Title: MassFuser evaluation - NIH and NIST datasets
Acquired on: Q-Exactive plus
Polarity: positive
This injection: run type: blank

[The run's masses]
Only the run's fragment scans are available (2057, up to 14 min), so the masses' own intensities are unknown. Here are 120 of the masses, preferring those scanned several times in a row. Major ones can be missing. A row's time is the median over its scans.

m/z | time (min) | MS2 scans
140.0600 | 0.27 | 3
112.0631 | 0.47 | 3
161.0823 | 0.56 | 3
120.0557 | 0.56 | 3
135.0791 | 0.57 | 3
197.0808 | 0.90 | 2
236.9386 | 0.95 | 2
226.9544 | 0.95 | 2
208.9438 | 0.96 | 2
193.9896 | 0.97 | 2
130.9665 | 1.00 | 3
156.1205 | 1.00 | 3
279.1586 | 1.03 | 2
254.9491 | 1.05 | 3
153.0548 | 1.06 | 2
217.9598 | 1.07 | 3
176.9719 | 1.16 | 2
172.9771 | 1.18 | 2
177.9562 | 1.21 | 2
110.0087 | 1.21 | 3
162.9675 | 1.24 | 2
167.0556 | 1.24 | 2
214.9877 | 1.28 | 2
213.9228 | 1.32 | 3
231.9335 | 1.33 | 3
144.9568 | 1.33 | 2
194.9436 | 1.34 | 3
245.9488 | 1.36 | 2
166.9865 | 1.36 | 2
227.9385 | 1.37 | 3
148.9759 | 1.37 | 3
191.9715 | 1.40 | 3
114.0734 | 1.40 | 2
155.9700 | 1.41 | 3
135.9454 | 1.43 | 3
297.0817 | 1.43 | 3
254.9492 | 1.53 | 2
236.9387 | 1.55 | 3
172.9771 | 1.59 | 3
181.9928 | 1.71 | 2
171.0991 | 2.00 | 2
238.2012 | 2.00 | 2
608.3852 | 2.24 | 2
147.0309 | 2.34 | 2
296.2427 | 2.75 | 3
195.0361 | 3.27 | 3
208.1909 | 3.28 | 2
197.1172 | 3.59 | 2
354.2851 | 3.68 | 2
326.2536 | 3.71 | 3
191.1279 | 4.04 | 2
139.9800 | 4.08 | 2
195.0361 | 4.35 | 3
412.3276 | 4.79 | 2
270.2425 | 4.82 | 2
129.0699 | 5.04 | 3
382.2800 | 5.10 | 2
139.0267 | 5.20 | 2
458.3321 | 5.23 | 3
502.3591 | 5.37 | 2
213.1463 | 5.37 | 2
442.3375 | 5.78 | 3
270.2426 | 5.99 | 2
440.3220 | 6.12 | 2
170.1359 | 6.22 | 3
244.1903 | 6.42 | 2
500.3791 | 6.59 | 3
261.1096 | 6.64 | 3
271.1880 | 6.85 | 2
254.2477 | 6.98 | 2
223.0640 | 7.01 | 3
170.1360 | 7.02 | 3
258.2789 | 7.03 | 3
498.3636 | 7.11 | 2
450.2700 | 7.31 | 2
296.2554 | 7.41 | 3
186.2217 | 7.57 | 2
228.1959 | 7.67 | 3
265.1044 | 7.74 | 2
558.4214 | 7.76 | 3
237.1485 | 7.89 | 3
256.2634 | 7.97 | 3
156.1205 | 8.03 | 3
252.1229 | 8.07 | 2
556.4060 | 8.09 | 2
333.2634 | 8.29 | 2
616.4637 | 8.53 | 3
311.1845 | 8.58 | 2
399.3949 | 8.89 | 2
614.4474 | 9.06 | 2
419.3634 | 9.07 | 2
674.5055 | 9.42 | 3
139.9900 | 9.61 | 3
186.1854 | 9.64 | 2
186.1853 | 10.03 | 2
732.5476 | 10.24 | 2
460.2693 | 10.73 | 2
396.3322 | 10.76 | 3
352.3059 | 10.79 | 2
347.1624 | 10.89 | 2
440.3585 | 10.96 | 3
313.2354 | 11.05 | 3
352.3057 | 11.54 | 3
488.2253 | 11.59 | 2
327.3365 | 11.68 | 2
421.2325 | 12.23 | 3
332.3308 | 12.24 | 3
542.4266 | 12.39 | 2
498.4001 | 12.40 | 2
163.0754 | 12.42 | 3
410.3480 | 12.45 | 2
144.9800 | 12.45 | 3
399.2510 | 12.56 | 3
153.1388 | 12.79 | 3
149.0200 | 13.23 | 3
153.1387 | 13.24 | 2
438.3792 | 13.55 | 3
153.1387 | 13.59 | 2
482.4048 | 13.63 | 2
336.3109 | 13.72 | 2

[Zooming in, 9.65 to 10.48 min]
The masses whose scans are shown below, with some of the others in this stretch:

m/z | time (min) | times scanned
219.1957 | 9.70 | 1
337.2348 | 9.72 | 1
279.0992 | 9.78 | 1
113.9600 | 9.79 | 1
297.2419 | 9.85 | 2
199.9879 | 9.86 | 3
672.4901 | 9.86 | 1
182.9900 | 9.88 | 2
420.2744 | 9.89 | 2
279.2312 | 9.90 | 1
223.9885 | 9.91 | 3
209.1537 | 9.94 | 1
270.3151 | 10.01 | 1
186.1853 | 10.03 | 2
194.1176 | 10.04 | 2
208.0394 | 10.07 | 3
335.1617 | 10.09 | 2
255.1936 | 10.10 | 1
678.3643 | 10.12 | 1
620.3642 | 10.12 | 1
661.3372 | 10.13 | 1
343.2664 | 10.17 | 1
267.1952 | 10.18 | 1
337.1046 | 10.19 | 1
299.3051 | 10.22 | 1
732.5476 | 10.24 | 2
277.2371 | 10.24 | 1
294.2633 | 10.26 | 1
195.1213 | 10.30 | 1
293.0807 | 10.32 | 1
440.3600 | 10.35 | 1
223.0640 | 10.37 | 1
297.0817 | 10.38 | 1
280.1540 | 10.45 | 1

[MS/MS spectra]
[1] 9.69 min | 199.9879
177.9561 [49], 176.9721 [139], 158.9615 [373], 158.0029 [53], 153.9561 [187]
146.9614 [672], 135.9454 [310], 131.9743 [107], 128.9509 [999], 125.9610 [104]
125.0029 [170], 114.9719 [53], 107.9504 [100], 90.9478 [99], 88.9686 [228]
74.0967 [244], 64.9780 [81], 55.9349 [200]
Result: Reads as inorganic or metal-containing ion.

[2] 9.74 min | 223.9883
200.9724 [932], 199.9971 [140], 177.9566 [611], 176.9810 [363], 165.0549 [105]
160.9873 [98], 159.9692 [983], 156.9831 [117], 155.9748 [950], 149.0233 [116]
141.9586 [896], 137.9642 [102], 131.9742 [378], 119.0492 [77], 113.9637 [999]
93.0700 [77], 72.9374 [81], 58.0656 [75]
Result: Reads as inorganic or metal-containing ion.

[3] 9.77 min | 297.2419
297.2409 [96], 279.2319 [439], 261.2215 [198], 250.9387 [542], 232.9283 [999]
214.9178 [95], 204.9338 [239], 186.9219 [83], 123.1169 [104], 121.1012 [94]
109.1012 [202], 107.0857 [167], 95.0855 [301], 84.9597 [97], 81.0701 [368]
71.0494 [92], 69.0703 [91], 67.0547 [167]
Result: Ion formula C18H33O3+; adduct and structure open.
Assigned peaks: 297.2409 = precursor; 279.2319 = C18H31O2+ loss of H2O; 261.2215 = C18H29O+ loss of 2 H2O; 123.1169 = C9H15+ loss of C9H18O3; 121.1012 = C9H13+ loss of C9H20O3; 109.1012 = C8H13+ loss of C10H20O3; 107.0857 = C8H11+ loss of C10H22O3; 95.0855 = C7H11+; 81.0701 = C6H9+; 71.0494 = C4H7O+; 69.0703 = C5H9+; 67.0547 = C5H7+

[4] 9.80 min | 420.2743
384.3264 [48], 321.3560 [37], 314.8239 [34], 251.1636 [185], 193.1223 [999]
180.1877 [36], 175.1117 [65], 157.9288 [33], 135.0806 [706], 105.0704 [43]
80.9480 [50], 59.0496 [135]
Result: [M+NH4]+ of C24H34O5, probably CC(O)COc1ccc(C(C)(C)c2ccc(OCC(C)OCC(C)O)cc2)cc1.
Chance of each structure for C24H34O5 [M+NH4]+: CC(O)COc1ccc(C(C)(C)c2ccc(OCC(C)OCC(C)O)cc2)cc1, p=0.70; none of these, p=0.30
Assigned peaks: 251.1636 = C15H23O3+ loss of C9H15NO2; 193.1223 = C12H17O2+; 175.1117 = C12H15O+; 135.0806 = C9H11O+; 105.0704 = C8H9+; 59.0496 = C3H7O+

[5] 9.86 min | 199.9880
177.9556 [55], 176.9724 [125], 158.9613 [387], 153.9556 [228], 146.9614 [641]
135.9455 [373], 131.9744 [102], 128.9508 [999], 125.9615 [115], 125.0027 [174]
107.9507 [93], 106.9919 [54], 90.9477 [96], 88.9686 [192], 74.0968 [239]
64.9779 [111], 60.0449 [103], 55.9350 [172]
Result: Reads as inorganic or metal-containing ion.

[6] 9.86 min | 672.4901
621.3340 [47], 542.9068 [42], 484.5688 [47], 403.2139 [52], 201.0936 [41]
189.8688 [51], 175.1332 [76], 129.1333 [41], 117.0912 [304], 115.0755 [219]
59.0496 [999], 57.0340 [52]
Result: Likely formula C33H66O12 ([M+NH4]+, ion C33H70NO12+). Class: Organooxygen compounds.
Chance of each structure for C33H66O12 [M+NH4]+: CC(O)COC(C)COC(C)COC(C)COC(C)COC(C)COC(C)COC(C)COC(C)COC(C)COCC1CO1 (in silico), p=0.08; CC(CO)OCC(C)OCC(C)OCC(C)OCC(C)OCC(C)OCC(C)OCC(C)OCC(C)OCC(C)OCC1CO1 (in silico), p=0.03; none of these, p=0.89
Assigned peaks: 175.1332 = C9H19O3+; 117.0912 = C6H13O2+; 115.0755 = C6H11O2+; 59.0496 = C3H7O+; 57.0340 = C3H5O+

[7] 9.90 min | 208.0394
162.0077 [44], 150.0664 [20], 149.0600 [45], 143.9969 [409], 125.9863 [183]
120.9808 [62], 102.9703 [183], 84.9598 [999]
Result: Reads as calcium adduct ion (CaC7H10N3O2+).

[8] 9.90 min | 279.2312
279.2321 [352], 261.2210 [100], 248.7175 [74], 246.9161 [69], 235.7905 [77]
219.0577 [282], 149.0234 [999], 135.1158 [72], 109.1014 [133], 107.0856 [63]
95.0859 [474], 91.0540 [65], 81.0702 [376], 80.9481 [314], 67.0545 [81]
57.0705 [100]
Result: Ion formula C18H31O2+; adduct and structure open.

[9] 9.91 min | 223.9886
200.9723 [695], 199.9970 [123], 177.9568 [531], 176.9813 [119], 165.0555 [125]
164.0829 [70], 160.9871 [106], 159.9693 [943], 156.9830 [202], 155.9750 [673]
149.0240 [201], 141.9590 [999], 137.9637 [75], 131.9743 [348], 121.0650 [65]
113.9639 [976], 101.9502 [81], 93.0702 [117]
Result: Reads as inorganic or metal-containing ion.

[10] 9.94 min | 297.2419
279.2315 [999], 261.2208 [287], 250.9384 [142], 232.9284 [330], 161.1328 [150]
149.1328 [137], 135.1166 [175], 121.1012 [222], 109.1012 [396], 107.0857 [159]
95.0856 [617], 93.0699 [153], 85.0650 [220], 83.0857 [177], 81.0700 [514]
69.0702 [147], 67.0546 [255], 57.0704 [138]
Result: Ion formula C18H33O3+; adduct and structure open.
Assigned peaks: 279.2315 = C18H31O2+ loss of H2O; 261.2208 = C18H29O+ loss of 2 H2O; 161.1328 = C12H17+; 149.1328 = C11H17+ loss of C7H16O3; 135.1166 = C10H15+ loss of C8H18O3; 121.1012 = C9H13+ loss of C9H20O3; 109.1012 = C8H13+ loss of C10H20O3; 107.0857 = C8H11+ loss of C10H22O3; 95.0856 = C7H11+; 93.0699 = C7H9+; 85.0650 = C5H9O+; 83.0857 = C6H11+; 81.0700 = C6H9+; 69.0702 = C5H9+; 67.0546 = C5H7+; 57.0704 = C4H9+

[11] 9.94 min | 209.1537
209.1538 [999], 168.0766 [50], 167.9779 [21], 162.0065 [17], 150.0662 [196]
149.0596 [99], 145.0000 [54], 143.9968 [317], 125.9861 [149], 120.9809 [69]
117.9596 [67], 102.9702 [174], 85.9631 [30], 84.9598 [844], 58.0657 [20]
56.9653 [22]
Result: Tentative composition C13H21O2+. The call may need more than this one scan. Much of the strong signal is not assigned to this ion.

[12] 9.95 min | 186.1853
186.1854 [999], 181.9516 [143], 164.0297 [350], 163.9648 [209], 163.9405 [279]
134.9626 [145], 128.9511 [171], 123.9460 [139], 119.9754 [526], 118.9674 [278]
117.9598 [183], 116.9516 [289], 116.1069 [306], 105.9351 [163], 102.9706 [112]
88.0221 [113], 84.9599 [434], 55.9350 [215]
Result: Likely formula C11H23NO ([M+H]+, ion C11H24NO+). Much of the strong signal is not assigned to this ion.

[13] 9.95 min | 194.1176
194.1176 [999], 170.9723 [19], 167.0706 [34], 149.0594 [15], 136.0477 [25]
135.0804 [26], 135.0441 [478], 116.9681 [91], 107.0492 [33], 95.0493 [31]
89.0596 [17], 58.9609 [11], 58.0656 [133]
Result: [M]+ of C11H16NO2; a weak lead is (4-carboxyphenyl)methyl-trimethylazanium, C[N+](C)(C)Cc1ccc(C(=O)O)cc1 or something close to it.
Chance of each structure for C11H16NO2 [M]+: (4-carboxyphenyl)methyl-trimethylazanium, C[N+](C)(C)Cc1ccc(C(=O)O)cc1, p=0.41; (3-carboxyphenyl)methyl-trimethylazanium, C[N+](C)(C)Cc1cccc(C(=O)O)c1, p=0.06; none of these, p=0.53
Assigned peaks: 194.1176 = precursor; 135.0804 = C9H11O+ loss of C2H5NO; 135.0441 = C8H7O2+ loss of C3H9N; 107.0492 = C7H7O+ loss of C4H9NO; 95.0493 = C6H7O+ loss of C5H9NO; 58.0656 = C3H8N+ loss of C8H8O2

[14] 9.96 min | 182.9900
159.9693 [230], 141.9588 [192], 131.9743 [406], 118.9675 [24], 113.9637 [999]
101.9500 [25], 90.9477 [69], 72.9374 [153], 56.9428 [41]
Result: Reads as inorganic or metal-containing ion.

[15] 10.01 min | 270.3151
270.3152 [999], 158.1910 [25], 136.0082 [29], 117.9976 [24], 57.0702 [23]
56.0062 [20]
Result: Ion formula C18H40N+; adduct and structure open.

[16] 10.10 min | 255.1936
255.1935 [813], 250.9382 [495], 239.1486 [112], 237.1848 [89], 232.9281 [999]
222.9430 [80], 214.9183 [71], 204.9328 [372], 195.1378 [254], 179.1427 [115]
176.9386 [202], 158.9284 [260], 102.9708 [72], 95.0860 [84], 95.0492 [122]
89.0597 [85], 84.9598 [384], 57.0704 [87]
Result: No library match. Formula: undetermined.

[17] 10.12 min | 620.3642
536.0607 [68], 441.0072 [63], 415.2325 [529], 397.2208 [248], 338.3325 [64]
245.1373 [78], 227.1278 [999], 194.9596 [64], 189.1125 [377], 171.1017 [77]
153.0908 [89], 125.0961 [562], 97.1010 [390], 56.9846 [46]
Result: Tentative composition C30H54NO12+.
Assigned peaks: 415.2325 = C21H35O8+; 397.2208 = C21H33O7+; 245.1373 = C12H21O5+; 227.1278 = C12H19O4+; 189.1125 = C9H17O4+; 171.1017 = C9H15O3+; 153.0908 = C9H13O2+; 125.0961 = C8H13O+; 97.1010 = C7H13+

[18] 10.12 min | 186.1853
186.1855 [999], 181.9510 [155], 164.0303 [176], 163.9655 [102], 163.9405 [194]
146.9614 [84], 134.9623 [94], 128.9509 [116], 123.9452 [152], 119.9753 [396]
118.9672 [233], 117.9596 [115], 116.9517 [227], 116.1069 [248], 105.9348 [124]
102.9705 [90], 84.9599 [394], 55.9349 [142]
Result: Likely formula C11H23NO ([M+H]+, ion C11H24NO+). Much of the strong signal is not assigned to this ion.

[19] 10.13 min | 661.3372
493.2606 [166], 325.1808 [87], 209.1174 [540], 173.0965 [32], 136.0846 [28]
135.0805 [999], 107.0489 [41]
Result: Tentatively CC(C)(c1ccc(OCC(O)CO)cc1)c1ccc(OCC(O)COc2ccc(C(C)(C)c3ccc(OCC(O)CO)cc3)cc2)cc1 (C39H48O9, [M+H]+).
Chance of each structure for C39H48O9 [M+H]+: CC(C)(c1ccc(OCC(O)CO)cc1)c1ccc(OCC(O)COc2ccc(C(C)(C)c3ccc(OCC(O)CO)cc3)cc2)cc1, p=0.66; COC(O)COc1ccc(C(C)(C)c2ccc(OCC(O)COc3ccc(C(C)(C)c4ccc(OCC(O)OC)cc4)cc3)cc2)cc1, p=0.11; none of these, p=0.23
Assigned peaks: 493.2606 = C30H37O6+ loss of C9H12O3; 325.1808 = C21H25O3+; 209.1174 = C12H17O3+; 135.0805 = C9H11O+; 107.0489 = C7H7O+

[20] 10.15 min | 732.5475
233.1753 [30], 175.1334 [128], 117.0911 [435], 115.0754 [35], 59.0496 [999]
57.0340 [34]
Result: PPG (12), CC(O)COC(C)COC(C)COC(C)COC(C)COC(C)COC(C)COC(C)COC(C)COC(C)COC(C)COC(C)CO; C36H74O13, [M+NH4]+. No standard was run.
Chance of each structure for C36H74O13 [M+NH4]+: PPG (12), CC(O)COC(C)COC(C)COC(C)COC(C)COC(C)COC(C)COC(C)COC(C)COC(C)COC(C)COC(C)CO, p=0.95; none of these, p=0.05
Assigned peaks: 175.1334 = C9H19O3+; 117.0911 = C6H13O2+; 59.0496 = C3H7O+

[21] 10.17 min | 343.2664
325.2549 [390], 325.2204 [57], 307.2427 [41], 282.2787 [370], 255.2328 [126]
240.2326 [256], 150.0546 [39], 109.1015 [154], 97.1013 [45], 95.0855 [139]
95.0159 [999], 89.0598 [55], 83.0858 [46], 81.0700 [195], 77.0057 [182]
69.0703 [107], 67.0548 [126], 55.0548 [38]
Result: Tentative composition C20H39O2S+.
Chance of each structure for C20H38O2S [M+H]+: CCCCCC=CCC=CCCCCCCCCS(=O)CCO (in silico), p=0.16; none of these, p=0.84
Assigned peaks: 325.2549 = C20H37OS+ loss of H2O; 255.2328 = C16H31O2+ loss of C4H8S; 109.1015 = C8H13+; 97.1013 = C7H13+; 95.0855 = C7H11+; 95.0159 = C2H7O2S+; 83.0858 = C6H11+; 81.0700 = C6H9+; 77.0057 = C2H5OS+; 69.0703 = C5H9+; 67.0548 = C5H7+

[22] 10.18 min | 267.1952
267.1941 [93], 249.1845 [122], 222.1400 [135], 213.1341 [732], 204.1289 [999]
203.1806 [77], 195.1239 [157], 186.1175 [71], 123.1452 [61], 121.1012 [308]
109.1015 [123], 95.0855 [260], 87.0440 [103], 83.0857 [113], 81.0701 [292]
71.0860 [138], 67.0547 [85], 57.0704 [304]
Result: Tentative composition C16H27O3+. Much of the strong signal is not assigned to this ion.

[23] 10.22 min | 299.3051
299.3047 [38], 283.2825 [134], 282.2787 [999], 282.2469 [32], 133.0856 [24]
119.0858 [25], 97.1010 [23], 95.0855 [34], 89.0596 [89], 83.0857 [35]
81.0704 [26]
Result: [M+H]+ of C18H38N2O; a weak lead is N-(2-aminoethyl)hexadecanamide, CCCCCCCCCCCCCCCC(=O)NCCN or something close to it.
Assigned peaks: 299.3047 = precursor; 282.2787 = C18H36NO+ loss of NH3

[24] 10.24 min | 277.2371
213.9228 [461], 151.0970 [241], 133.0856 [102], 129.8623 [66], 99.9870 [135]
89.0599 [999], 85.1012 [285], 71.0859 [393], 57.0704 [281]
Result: Tentatively 2-[2-(2-nonoxyethoxy)ethoxy]ethanol, CCCCCCCCCOCCOCCOCCO (C15H32O4, [M+H]+). Class: Organooxygen compounds.
Chance of each structure for C15H32O4 [M+H]+: 2-[2-(2-nonoxyethoxy)ethoxy]ethanol, CCCCCCCCCOCCOCCOCCO, p=0.63; none of these, p=0.37
Assigned peaks: 151.0970 = C6H15O4+ loss of C9H18; 85.1012 = C6H13+ loss of C9H20O4; 71.0859 = C5H11+; 57.0704 = C4H9+

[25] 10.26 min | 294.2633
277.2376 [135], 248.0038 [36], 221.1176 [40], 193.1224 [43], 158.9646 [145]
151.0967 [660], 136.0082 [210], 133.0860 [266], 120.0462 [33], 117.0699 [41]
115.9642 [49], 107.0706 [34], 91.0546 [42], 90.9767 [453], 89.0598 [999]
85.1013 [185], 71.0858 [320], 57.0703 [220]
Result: Elutes with scan 24, and the two masses fit one molecule, C15H32O4, as [M+H]+ there and [M+NH4]+ here. The ion is then C15H36NO4+.
Chance of each structure for C15H32O4 [M+NH4]+: 2-[2-(2-nonoxyethoxy)ethoxy]ethanol, CCCCCCCCCOCCOCCOCCO, p=0.49; 2-[2-[2-(7-methyloctoxy)ethoxy]ethoxy]ethanol, CC(C)CCCCCCOCCOCCOCCO, p=0.04; 2-[2-[2-(6-methyloctoxy)ethoxy]ethoxy]ethanol, CCC(C)CCCCCOCCOCCOCCO, p=0.04; none of these, p=0.43
Assigned peaks: 277.2376 = C15H33O4+ loss of NH3; 151.0967 = C6H15O4+ loss of C9H21N; 91.0546 = C7H7+; 85.1013 = C6H13+; 71.0858 = C5H11+; 57.0703 = C4H9+

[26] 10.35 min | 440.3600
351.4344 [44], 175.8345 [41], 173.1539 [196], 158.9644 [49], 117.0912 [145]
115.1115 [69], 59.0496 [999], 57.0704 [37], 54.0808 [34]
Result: Likely formula C22H46O7 ([M+NH4]+, ion C22H50NO7+).
Chance of each structure for C22H46O7 [M+NH4]+: CCCCOCC(C)OCC(C)OCC(C)OCC(C)OCC(C)OCC(C)O, p=0.44; CCCCOC(C)COC(C)COC(C)COC(C)COC(C)COC(C)CO, p=0.14; CC(C)COC(C)COC(C)COC(C)COC(C)COC(C)COC(C)CO, p=0.05; none of these, p=0.37
Assigned peaks: 173.1539 = C10H21O2+; 117.0912 = C6H13O2+; 115.1115 = C7H15O+; 59.0496 = C3H7O+

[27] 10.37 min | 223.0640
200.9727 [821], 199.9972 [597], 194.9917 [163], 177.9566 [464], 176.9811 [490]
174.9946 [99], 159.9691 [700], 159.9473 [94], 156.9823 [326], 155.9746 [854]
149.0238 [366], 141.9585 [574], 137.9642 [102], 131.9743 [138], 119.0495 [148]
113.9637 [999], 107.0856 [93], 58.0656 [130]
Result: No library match. Formula: undetermined.

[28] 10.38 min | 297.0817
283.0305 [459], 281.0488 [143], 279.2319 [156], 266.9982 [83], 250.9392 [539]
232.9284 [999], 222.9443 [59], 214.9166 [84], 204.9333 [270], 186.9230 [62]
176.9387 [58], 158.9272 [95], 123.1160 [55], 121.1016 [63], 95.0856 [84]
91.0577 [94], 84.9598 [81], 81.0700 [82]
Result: Reads as iron adduct ion (FeC10H25O4S+).

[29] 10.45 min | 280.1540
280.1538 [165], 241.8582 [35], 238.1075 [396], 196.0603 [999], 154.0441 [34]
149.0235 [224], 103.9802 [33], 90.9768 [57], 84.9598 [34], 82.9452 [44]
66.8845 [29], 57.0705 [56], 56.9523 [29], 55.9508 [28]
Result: Ion formula C15H22NO4+; adduct and structure open.
Assigned peaks: 280.1538 = precursor; 238.1075 = C12H16NO4+ loss of C3H6; 196.0603 = C9H10NO4+ loss of C6H12; 149.0235 = C8H5O3+ loss of C7H17NO; 57.0705 = C4H9+

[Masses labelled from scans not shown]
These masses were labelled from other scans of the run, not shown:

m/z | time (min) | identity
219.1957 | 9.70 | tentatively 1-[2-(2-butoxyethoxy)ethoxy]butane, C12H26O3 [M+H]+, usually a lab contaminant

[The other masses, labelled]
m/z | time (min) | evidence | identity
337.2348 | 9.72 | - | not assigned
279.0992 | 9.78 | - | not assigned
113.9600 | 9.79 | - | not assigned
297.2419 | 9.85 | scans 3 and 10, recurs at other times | C18H33O3+ (perhaps background, or a peak's tail)
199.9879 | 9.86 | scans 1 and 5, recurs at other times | probably an inorganic or metal-containing ion (perhaps background, or a peak's tail)
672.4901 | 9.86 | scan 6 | probably C33H66O12 [M+NH4]+
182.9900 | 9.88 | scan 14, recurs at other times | probably an inorganic or metal-containing ion (perhaps background, or a peak's tail)
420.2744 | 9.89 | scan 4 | likely CC(O)COc1ccc(C(C)(C)c2ccc(OCC(C)OCC(C)O)cc2)cc1, C24H34O5 [M+NH4]+, usually a lab contaminant
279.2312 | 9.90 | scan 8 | probably C18H31O2+
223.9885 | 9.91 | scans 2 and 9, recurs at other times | probably an inorganic or metal-containing ion (perhaps background, or a peak's tail)
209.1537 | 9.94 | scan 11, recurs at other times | tentatively C13H21O2+ (the spectrum may be mixed) (perhaps background, or a peak's tail)
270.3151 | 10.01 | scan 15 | probably C18H40N+
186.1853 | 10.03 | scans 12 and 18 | probably C11H23NO [M+H]+ (the spectrum may be mixed)
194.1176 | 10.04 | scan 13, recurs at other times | tentatively (4-carboxyphenyl)methyl-trimethylazanium or an isomer, C11H16NO2 [M]+, usually a lab contaminant (perhaps background, or a peak's tail)
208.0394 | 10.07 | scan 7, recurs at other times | probably a calcium adduct ion (perhaps background, or a peak's tail)
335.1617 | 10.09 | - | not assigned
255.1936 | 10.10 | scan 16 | not assigned
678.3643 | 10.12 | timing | probably [M+NH4]+ of the molecule that gives 661.3372 (C39H48O9), usually a lab contaminant
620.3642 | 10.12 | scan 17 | tentatively C30H54NO12+
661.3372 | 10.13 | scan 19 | tentatively CC(C)(c1ccc(OCC(O)CO)cc1)c1ccc(OCC(O)COc2ccc(C(C)(C)c3ccc(OCC(O)CO)cc3)cc2)cc1, C39H48O9 [M+H]+, usually a lab contaminant
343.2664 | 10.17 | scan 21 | tentatively C20H39O2S+
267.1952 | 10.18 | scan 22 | tentatively C16H27O3+ (the spectrum may be mixed)
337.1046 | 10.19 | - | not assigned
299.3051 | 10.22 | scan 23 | tentatively N-(2-aminoethyl)hexadecanamide or an isomer, C18H38N2O [M+H]+, usually a lab contaminant
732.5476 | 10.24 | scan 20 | PPG (12), C36H74O13 [M+NH4]+, usually a lab contaminant
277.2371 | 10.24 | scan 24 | tentatively 2-[2-(2-nonoxyethoxy)ethoxy]ethanol, C15H32O4 [M+H]+, usually a lab contaminant
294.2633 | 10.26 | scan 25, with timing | probably [M+NH4]+ of the molecule that gives 277.2371 (tentatively 2-[2-(2-nonoxyethoxy)ethoxy]ethanol), usually a lab contaminant
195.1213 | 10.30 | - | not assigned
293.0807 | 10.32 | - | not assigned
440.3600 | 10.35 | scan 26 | probably C22H46O7 [M+NH4]+, in a PEG-type series, so probably a contaminant
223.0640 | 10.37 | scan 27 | not assigned
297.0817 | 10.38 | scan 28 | probably an iron adduct ion
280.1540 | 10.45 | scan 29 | C15H22NO4+

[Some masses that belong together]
- At 10.13 min, 2 masses probably come from one molecule, tentatively CC(C)(c1ccc(OCC(O)CO)cc1)c1ccc(OCC(O)COc2ccc(C(C)(C)c3ccc(OCC(O)CO)cc3)cc2)cc1 (C39H48O9), usually a lab contaminant: 661.3372 [M+H]+ and 678.3643 [M+NH4]+.
- At 10.24 min, 2 masses probably come from one molecule, tentatively 2-[2-(2-nonoxyethoxy)ethoxy]ethanol (C15H32O4), usually a lab contaminant: 277.2371 [M+H]+ and 294.2633 [M+NH4]+.